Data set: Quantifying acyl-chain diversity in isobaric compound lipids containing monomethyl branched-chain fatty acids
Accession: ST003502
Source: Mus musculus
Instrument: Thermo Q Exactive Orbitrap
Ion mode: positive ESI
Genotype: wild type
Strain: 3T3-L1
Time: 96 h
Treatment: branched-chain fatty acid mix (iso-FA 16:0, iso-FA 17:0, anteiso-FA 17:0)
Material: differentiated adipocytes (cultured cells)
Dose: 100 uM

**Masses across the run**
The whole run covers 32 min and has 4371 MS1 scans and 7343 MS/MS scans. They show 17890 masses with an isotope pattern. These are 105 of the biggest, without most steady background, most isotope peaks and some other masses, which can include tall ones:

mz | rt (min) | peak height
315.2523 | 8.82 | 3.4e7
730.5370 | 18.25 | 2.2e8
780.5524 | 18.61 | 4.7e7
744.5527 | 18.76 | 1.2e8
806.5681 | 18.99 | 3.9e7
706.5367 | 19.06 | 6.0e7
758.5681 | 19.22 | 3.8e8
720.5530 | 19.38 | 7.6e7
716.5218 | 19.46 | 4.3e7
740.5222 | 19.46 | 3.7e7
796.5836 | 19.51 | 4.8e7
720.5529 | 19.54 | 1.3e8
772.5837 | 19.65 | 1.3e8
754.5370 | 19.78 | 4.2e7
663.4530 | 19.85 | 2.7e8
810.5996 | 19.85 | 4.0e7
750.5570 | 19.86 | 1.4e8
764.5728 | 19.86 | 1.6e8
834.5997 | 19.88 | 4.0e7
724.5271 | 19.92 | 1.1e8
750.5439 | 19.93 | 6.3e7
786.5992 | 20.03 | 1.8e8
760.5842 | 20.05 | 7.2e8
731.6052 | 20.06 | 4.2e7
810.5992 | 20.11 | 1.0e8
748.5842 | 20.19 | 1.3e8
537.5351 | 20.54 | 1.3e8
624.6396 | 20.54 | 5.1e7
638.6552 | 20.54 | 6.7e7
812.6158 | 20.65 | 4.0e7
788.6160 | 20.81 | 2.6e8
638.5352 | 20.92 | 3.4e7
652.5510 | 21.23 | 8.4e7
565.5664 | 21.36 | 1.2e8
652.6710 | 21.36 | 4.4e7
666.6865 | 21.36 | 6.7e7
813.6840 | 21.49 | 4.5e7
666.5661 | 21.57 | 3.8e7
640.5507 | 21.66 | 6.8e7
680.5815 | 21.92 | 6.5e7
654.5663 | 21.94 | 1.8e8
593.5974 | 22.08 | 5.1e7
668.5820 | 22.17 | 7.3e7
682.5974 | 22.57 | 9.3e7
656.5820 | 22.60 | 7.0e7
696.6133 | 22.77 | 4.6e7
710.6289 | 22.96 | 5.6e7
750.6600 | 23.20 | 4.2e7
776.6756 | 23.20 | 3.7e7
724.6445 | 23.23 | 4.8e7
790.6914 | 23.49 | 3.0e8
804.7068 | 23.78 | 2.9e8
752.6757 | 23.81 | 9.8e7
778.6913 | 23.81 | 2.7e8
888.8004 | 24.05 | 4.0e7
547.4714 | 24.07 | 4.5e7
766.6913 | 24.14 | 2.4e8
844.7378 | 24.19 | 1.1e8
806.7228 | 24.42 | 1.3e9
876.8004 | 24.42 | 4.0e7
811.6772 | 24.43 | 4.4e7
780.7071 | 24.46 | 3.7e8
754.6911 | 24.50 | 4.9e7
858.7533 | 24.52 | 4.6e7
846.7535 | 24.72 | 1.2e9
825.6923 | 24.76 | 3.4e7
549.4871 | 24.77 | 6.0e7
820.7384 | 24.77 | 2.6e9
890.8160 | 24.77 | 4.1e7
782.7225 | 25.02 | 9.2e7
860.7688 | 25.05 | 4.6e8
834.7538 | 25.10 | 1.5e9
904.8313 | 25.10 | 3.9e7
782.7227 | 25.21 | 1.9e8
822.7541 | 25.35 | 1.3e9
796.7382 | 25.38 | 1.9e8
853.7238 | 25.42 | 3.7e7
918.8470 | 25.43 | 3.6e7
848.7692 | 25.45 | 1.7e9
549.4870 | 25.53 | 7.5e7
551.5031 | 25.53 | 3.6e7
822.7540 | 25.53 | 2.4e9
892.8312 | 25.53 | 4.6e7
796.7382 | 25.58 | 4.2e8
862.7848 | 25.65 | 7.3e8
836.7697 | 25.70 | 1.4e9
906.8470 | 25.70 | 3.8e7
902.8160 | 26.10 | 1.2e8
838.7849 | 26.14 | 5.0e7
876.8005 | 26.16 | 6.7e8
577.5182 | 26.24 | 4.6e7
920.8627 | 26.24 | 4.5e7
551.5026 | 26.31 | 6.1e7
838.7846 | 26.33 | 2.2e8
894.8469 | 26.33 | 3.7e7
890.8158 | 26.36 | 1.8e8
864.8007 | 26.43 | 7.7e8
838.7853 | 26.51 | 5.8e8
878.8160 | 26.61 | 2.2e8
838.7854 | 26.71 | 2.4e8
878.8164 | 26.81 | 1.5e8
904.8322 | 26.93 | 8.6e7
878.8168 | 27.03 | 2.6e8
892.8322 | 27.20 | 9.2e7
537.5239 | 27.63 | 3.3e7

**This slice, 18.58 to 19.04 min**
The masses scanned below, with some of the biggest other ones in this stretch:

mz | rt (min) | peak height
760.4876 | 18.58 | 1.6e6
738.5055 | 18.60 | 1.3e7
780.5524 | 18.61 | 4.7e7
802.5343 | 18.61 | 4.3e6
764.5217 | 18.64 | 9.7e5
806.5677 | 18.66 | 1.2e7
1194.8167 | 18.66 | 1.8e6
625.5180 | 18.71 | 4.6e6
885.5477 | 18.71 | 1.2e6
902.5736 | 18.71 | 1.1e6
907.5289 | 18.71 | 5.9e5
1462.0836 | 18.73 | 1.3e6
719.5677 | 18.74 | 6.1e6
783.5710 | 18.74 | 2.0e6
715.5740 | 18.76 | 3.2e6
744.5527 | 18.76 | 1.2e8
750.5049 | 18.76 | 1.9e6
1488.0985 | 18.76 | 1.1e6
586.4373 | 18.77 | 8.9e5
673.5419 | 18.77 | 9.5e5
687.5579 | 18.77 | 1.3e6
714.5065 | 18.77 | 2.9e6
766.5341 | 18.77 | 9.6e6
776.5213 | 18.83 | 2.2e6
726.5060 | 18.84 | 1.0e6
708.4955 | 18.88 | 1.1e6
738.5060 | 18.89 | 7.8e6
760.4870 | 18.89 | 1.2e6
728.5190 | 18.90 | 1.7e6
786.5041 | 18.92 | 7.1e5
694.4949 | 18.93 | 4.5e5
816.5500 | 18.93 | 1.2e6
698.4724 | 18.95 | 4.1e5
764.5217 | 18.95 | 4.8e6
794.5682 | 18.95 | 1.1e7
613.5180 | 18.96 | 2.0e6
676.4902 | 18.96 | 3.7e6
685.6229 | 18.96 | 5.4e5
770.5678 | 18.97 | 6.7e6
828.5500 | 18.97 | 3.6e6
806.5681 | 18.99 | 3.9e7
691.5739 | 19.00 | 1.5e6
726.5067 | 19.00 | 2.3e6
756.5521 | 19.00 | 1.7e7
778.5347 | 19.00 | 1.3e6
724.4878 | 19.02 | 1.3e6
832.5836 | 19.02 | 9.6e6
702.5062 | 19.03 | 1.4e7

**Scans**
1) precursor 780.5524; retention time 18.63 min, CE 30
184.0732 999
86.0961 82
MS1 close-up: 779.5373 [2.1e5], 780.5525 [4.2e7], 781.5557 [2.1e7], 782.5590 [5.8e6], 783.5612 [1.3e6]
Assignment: C44H79NO8P+; most likely C44H78NO8P as [M+H]+. No structure assigned. Class: Glycerophospholipids.
Assigned peaks: 184.0732 C5H15NO4P+; 86.0961 C5H12N+

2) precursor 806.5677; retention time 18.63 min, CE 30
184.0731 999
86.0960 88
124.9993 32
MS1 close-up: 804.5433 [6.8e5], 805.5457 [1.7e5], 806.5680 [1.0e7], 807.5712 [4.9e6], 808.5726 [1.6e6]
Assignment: Lipid PC 38:6 (C46H80NO8P, [M+H]+); chains and positions are not fixed.
Assigned peaks: 184.0731 C5H15NO4P+; 86.0960 C5H12N+

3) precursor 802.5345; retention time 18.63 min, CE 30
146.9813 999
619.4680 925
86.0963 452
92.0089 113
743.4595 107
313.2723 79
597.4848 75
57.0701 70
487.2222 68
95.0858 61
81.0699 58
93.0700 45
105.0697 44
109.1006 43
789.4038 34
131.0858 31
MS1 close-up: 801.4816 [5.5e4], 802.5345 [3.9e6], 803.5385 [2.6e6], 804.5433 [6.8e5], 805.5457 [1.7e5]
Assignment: Appears at about the same time as scan 1, and together they fit one molecule, C44H78NO8P, as [M+H]+ there and [M+Na]+ here. That would make the ion C44H78NNaO8P+.
Assigned peaks: 743.4595 C41H69NaO8P+ (loss of C3H9N); 487.2222 C25H37NaO6P+; 313.2723 C19H37O3+; 146.9813 C2H5NaO4P+; 109.1006 C8H13+; 105.0697 C8H9+; 95.0858 C7H11+; 93.0700 C7H9+; 86.0963 C5H12N+; 81.0699 C6H9+; 57.0701 C4H9+

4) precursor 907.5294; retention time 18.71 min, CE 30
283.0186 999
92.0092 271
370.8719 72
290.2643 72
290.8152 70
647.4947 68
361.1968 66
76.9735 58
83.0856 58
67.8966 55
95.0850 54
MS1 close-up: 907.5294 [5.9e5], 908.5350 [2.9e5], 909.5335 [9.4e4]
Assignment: A weak lead: PI 38:5, C47H81O13P, [M+Na]+.
Assigned peaks: 647.4947 C34H73NaO7P+; 283.0186 C6H13NaO9P+; 95.0850 C7H11+; 83.0856 C6H11+

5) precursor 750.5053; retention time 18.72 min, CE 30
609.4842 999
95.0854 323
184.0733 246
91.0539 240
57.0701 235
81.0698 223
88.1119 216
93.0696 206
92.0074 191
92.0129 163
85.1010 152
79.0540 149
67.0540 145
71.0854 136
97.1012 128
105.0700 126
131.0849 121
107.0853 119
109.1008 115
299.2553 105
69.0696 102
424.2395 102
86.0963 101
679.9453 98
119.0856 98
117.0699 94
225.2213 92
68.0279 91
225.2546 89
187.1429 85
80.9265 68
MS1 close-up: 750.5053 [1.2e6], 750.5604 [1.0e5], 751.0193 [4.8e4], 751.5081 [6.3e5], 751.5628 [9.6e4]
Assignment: Ion formula C42H73NO8P+; adduct and structure open. Class: Glycerophospholipids.
Assigned peaks: 225.2213 C15H29O+; 184.0733 C5H15NO4P+; 131.0849 C10H11+; 119.0856 C9H11+; 117.0699 C9H9+; 109.1008 C8H13+; 107.0853 C8H11+; 105.0700 C8H9+; 97.1012 C7H13+; 95.0854 C7H11+; 93.0696 C7H9+; 91.0539 C7H7+; 88.1119 C5H14N+; 86.0963 C5H12N+; 85.1010 C6H13+; 81.0698 C6H9+; 79.0540 C6H7+; 71.0854 C5H11+; 69.0696 C5H9+; 67.0540 C5H7+; 57.0701 C4H9+

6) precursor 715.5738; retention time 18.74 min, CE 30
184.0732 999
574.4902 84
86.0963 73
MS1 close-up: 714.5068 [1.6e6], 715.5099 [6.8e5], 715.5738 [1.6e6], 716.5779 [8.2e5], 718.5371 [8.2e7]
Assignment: Level 3: SM 35:2;O2 | C40H79N2O6P | [M+H]+.
Assigned peaks: 184.0732 C5H15NO4P+; 86.0963 C5H12N+

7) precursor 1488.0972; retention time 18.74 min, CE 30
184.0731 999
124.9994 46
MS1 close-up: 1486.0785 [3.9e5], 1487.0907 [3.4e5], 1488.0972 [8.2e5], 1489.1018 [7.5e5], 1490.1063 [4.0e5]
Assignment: Ion formula probably C82H157N2O16P2+.
Assigned peaks: 184.0731 C5H15NO4P+; 124.9994 C2H6O4P+

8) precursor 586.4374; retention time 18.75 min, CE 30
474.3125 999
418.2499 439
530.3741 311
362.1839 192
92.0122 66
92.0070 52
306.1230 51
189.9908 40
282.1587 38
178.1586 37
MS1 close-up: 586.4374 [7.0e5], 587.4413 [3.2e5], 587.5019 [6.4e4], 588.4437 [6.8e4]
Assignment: C36H61NO3P+; most likely C36H60NO3P as [M+H]+. No structure assigned. Class: Benzene and substituted derivatives.
Assigned peaks: 530.3741 C32H53NO3P+ (loss of C4H8); 474.3125 C28H45NO3P+; 418.2499 C24H37NO3P+
Candidates for C36H60NO3P [M+H]+, with the chance of each: CCCCN(CCCC)P(=O)(Oc1ccc(C(C)(C)C)cc1C(C)(C)C)Oc1ccc(C(C)(C)C)cc1C(C)(C)C (in silico), p=0.11; CC(C)(C)c1cc(C(C)(C)C)c(OP(N)(=O)Oc2c(C(C)(C)C)cc(C(C)(C)C)cc2C(C)(C)C)c(C(C)(C)C)c1 (in silico), p=0.03; not listed, p=0.86

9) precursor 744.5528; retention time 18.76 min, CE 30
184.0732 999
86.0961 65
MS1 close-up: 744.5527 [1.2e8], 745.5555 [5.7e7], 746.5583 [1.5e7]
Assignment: C41H79NO8P+; most likely C41H78NO8P as [M+H]+. No structure assigned. Class: Glycerophospholipids.
Assigned peaks: 184.0732 C5H15NO4P+; 86.0961 C5H12N+

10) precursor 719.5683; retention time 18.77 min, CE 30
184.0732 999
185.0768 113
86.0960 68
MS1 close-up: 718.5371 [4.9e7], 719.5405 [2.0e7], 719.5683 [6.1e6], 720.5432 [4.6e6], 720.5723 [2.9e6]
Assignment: C39H80N2O7P+; most likely C39H79N2O7P as [M+H]+. No structure assigned.
Assigned peaks: 184.0732 C5H15NO4P+; 86.0960 C5H12N+

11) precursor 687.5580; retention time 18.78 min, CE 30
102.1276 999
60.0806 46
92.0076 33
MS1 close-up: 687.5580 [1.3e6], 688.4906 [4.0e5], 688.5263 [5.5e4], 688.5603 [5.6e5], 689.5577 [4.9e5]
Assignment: A weak lead: HexCer 33:1;O2, C39H75NO8, [M+H]+. What was isolated is the M+1 isotope of that ion.

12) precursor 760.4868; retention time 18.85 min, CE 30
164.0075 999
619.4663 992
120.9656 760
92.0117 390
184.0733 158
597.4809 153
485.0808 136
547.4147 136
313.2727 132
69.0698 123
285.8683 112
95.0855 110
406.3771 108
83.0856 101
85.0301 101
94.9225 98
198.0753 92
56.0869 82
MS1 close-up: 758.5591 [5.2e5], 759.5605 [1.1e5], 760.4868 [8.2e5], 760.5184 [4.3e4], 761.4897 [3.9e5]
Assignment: Ion formula C41H72NNaO8P+; adduct and structure open.

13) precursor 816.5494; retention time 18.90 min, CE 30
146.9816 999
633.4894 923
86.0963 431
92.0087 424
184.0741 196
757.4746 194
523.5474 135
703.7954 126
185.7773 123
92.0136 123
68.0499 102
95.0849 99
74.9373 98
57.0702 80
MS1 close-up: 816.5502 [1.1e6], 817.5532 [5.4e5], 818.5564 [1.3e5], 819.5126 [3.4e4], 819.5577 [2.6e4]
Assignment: Ion formula probably C45H80NNaO8P+.

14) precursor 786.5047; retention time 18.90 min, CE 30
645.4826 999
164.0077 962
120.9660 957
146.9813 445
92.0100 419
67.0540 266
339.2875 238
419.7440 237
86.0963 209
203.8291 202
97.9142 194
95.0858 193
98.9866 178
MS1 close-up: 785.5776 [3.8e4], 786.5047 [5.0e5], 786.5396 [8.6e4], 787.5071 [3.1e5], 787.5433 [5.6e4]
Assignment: A weak lead: PE 38:6, C43H74NO8P, [M+Na]+.
Assigned peaks: 645.4826 C41H66NaO4+; 339.2875 C21H39O3+; 164.0077 C2H8NNaO4P+; 146.9813 C2H5NaO4P+; 95.0858 C7H11+; 92.0100 C3H3NNaO+; 86.0963 C5H12N+; 67.0540 C5H7+

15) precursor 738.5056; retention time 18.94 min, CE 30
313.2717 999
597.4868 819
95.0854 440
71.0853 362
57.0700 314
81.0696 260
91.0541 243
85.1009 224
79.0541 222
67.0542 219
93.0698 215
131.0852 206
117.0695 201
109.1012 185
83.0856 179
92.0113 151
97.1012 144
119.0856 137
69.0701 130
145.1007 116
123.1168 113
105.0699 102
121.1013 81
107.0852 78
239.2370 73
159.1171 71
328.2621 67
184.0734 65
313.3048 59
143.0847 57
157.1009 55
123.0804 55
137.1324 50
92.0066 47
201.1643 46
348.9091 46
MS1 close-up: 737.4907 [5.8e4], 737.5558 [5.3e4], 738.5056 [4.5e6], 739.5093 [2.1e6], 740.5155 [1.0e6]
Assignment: Ion formula C41H73NO8P+; adduct and structure open.
Assigned peaks: 597.4868 C39H65O4+; 328.2621 C22H34NO+; 239.2370 C16H31O+; 184.0734 C5H15NO4P+; 159.1171 C12H15+; 157.1009 C12H13+; 145.1007 C11H13+; 143.0847 C11H11+; 137.1324 C10H17+; 131.0852 C10H11+; 123.1168 C9H15+; 123.0804 C8H11O+; 121.1013 C9H13+; 119.0856 C9H11+; 117.0695 C9H9+; 109.1012 C8H13+; 107.0852 C8H11+; 105.0699 C8H9+; 97.1012 C7H13+; 95.0854 C7H11+; 93.0698 C7H9+; 91.0541 C7H7+; 85.1009 C6H13+; 83.0856 C6H11+; 81.0696 C6H9+; 79.0541 C6H7+; 71.0853 C5H11+; 69.0701 C5H9+; 67.0542 C5H7+; 57.0700 C4H9+

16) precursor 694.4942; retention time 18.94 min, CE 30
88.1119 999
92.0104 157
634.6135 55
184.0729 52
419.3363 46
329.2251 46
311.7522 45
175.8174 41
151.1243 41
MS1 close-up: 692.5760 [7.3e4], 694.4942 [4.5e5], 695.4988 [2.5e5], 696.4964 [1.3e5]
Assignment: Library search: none. Candidate ion formulas, none certain: C36H74NO7P2+ 0.32. By mass alone: 88.1119 C5H14N+.

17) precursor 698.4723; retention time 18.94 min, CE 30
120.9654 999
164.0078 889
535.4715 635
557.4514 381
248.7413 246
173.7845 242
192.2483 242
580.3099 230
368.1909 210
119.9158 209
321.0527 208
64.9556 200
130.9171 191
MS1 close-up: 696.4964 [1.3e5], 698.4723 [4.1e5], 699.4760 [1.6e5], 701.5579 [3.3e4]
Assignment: Ion formula C36H70NNaO8P+; adduct and structure open. Much of the strong signal is not assigned to this ion.

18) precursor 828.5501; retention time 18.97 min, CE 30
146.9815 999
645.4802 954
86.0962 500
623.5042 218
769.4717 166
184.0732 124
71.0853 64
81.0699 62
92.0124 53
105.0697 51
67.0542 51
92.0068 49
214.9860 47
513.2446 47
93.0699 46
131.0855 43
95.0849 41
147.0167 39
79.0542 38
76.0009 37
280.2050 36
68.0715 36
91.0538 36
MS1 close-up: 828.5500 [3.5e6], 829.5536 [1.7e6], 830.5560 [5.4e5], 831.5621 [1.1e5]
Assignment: C46H80NNaO8P+; most likely C46H80NO8P as [M+Na]+. No structure assigned.
Assigned peaks: 214.9860 C9H5NaO3P+; 146.9815 C2H5NaO4P+; 131.0855 C10H11+; 105.0697 C8H9+; 95.0849 C7H11+; 93.0699 C7H9+; 86.0962 C5H12N+; 81.0699 C6H9+; 71.0853 C5H11+; 67.0542 C5H7+

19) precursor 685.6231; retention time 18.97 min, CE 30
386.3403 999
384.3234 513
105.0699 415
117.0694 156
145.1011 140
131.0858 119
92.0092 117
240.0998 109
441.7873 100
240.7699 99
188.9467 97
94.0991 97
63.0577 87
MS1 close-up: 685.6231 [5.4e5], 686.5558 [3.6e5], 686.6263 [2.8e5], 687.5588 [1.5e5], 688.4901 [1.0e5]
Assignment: C44H81N2O3+; most likely C44H80N2O3 as [M+H]+. No structure assigned. Class: Fatty Acyls. A better scan would help confirm this.
Assigned peaks: 386.3403 C26H44NO+; 145.1011 C11H13+; 131.0858 C10H11+; 117.0694 C9H9+; 105.0699 C8H9+
Candidates for C44H80N2O3 [M+H]+, with the chance of each: CCCCCCCCCCCCCCCCCC(=O)NCc1cccc(CNC(=O)CCCCCCCCCCC(O)CCCCCC)c1, p=0.22; not listed, p=0.78

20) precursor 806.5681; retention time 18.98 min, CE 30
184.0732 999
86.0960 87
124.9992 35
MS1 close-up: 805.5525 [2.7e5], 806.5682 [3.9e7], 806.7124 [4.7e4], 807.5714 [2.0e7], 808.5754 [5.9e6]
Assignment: Appears at about the same time as scan 18, and the two masses fit one molecule, C46H80NO8P, as [M+Na]+ there and [M+H]+ here. Lipid PC 38:6 (C46H80NO8P, [M+H]+); chains and positions are not fixed.
Assigned peaks: 184.0732 C5H15NO4P+; 86.0960 C5H12N+

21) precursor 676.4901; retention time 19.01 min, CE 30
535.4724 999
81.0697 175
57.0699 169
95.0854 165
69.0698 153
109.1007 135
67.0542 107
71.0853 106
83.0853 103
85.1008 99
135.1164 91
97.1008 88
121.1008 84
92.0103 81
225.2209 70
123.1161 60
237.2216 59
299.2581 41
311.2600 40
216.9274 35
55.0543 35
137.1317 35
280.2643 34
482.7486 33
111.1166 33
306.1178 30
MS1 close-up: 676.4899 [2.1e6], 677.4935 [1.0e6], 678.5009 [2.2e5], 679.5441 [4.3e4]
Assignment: Fragments are those of a phosphatidylethanolamine. Mass fits PE 31:1, C36H70NO8P, as [M+H]+. Only the total of carbons and double bonds is known.
Assigned peaks: 535.4724 C34H63O4+; 299.2581 C18H35O3+; 237.2216 C16H29O+; 225.2209 C15H29O+; 135.1164 C10H15+; 123.1161 C9H15+; 121.1008 C9H13+; 109.1007 C8H13+; 97.1008 C7H13+; 95.0854 C7H11+; 85.1008 C6H13+; 83.0853 C6H11+; 81.0697 C6H9+; 71.0853 C5H11+; 69.0698 C5H9+; 67.0542 C5H7+; 57.0699 C4H9+

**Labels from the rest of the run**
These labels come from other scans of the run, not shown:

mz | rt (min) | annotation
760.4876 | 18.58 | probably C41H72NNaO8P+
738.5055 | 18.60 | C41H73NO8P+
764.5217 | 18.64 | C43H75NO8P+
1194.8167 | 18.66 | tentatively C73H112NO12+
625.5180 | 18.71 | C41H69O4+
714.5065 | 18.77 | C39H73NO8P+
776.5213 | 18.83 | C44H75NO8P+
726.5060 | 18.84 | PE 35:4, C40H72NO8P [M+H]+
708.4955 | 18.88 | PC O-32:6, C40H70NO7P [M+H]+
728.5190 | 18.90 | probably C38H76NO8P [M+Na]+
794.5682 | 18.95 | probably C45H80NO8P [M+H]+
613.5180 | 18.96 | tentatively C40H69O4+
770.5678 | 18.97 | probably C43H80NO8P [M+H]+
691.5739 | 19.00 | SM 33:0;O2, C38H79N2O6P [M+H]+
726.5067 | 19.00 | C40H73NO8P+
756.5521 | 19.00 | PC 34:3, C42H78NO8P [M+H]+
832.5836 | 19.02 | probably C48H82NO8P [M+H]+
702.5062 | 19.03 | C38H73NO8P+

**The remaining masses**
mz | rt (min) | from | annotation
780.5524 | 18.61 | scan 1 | probably C44H78NO8P [M+H]+
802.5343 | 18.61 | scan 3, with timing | probably [M+Na]+ of the molecule that gives 780.5524 (C44H78NO8P)
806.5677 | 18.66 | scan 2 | PC 38:6, C46H80NO8P [M+H]+
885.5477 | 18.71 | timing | probably [M+H]+ of the molecule that gives 907.5289 (tentatively PI 38:5)
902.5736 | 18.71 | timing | probably [M+NH4]+ of the molecule that gives 907.5289 (tentatively PI 38:5)
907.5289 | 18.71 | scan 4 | tentatively PI 38:5, C47H81O13P [M+Na]+
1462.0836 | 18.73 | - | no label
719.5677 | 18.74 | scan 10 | probably C39H79N2O7P [M+H]+
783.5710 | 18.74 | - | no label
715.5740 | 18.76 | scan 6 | SM 35:2;O2, C40H79N2O6P [M+H]+
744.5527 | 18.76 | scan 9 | probably C41H78NO8P [M+H]+
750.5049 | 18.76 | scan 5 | C42H73NO8P+
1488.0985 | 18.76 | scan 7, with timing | probably [2M+H]+ of the molecule that gives 744.5527 (C41H78NO8P)
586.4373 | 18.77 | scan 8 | probably C36H60NO3P [M+H]+
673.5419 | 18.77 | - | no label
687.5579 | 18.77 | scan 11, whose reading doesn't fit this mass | no label
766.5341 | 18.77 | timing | probably [M+Na]+ of the molecule that gives 744.5527 (C41H78NO8P)
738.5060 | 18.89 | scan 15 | C41H73NO8P+
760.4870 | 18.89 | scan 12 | probably C41H72NNaO8P+
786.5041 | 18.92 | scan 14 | tentatively PE 38:6, C43H74NO8P [M+Na]+
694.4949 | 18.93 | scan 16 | no label
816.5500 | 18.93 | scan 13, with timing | probably [M+Na]+ of the molecule that gives 794.5682 (C45H80NO8P)
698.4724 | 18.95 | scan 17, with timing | probably [M+Na]+ of the molecule that gives 676.4902 (PE 31:1)
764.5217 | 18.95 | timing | probably [M+H]+ of the molecule that gives 786.5041 (tentatively PE 38:6)
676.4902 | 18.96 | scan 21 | PE 31:1, C36H70NO8P [M+H]+
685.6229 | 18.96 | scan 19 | probably C44H80N2O3 [M+H]+
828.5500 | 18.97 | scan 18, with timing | probably [M+Na]+ of the molecule that gives 806.5681 (PC 38:6)
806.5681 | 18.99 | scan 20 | PC 38:6, C46H80NO8P [M+H]+
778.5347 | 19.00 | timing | probably [M+Na]+ of the molecule that gives 756.5521 (PC 34:3)
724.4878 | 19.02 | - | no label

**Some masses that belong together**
- At 18.61 min, 2 masses probably come from one molecule, C44H78NO8P: 780.5524 [M+H]+ and 802.5343 [M+Na]+.
- At 18.71 min, 3 masses probably come from one molecule, tentatively PI 38:5 (C47H81O13P): 907.5289 [M+Na]+, 885.5477 [M+H]+ and 902.5736 [M+NH4]+.
- At 18.76 min, 3 masses probably come from one molecule, C41H78NO8P: 744.5527 [M+H]+, 766.5341 [M+Na]+ and 1488.0985 [2M+H]+.
- At 18.92 min, 2 masses probably come from one molecule, tentatively PE 38:6 (C43H74NO8P): 786.5041 [M+Na]+ and 764.5217 [M+H]+.
- At 18.95 min, 2 masses probably come from one molecule, C45H80NO8P: 794.5682 [M+H]+ and 816.5500 [M+Na]+.
- At 18.96 min, 2 masses probably come from one molecule, PE 31:1 (C36H70NO8P): 676.4902 [M+H]+ and 698.4724 [M+Na]+.
- At 18.99 min, 2 masses probably come from one molecule, PC 38:6 (C46H80NO8P): 806.5681 [M+H]+ and 828.5500 [M+Na]+.
- At 19.00 min, 2 masses probably come from one molecule, PC 34:3 (C42H78NO8P): 756.5521 [M+H]+ and 778.5347 [M+Na]+.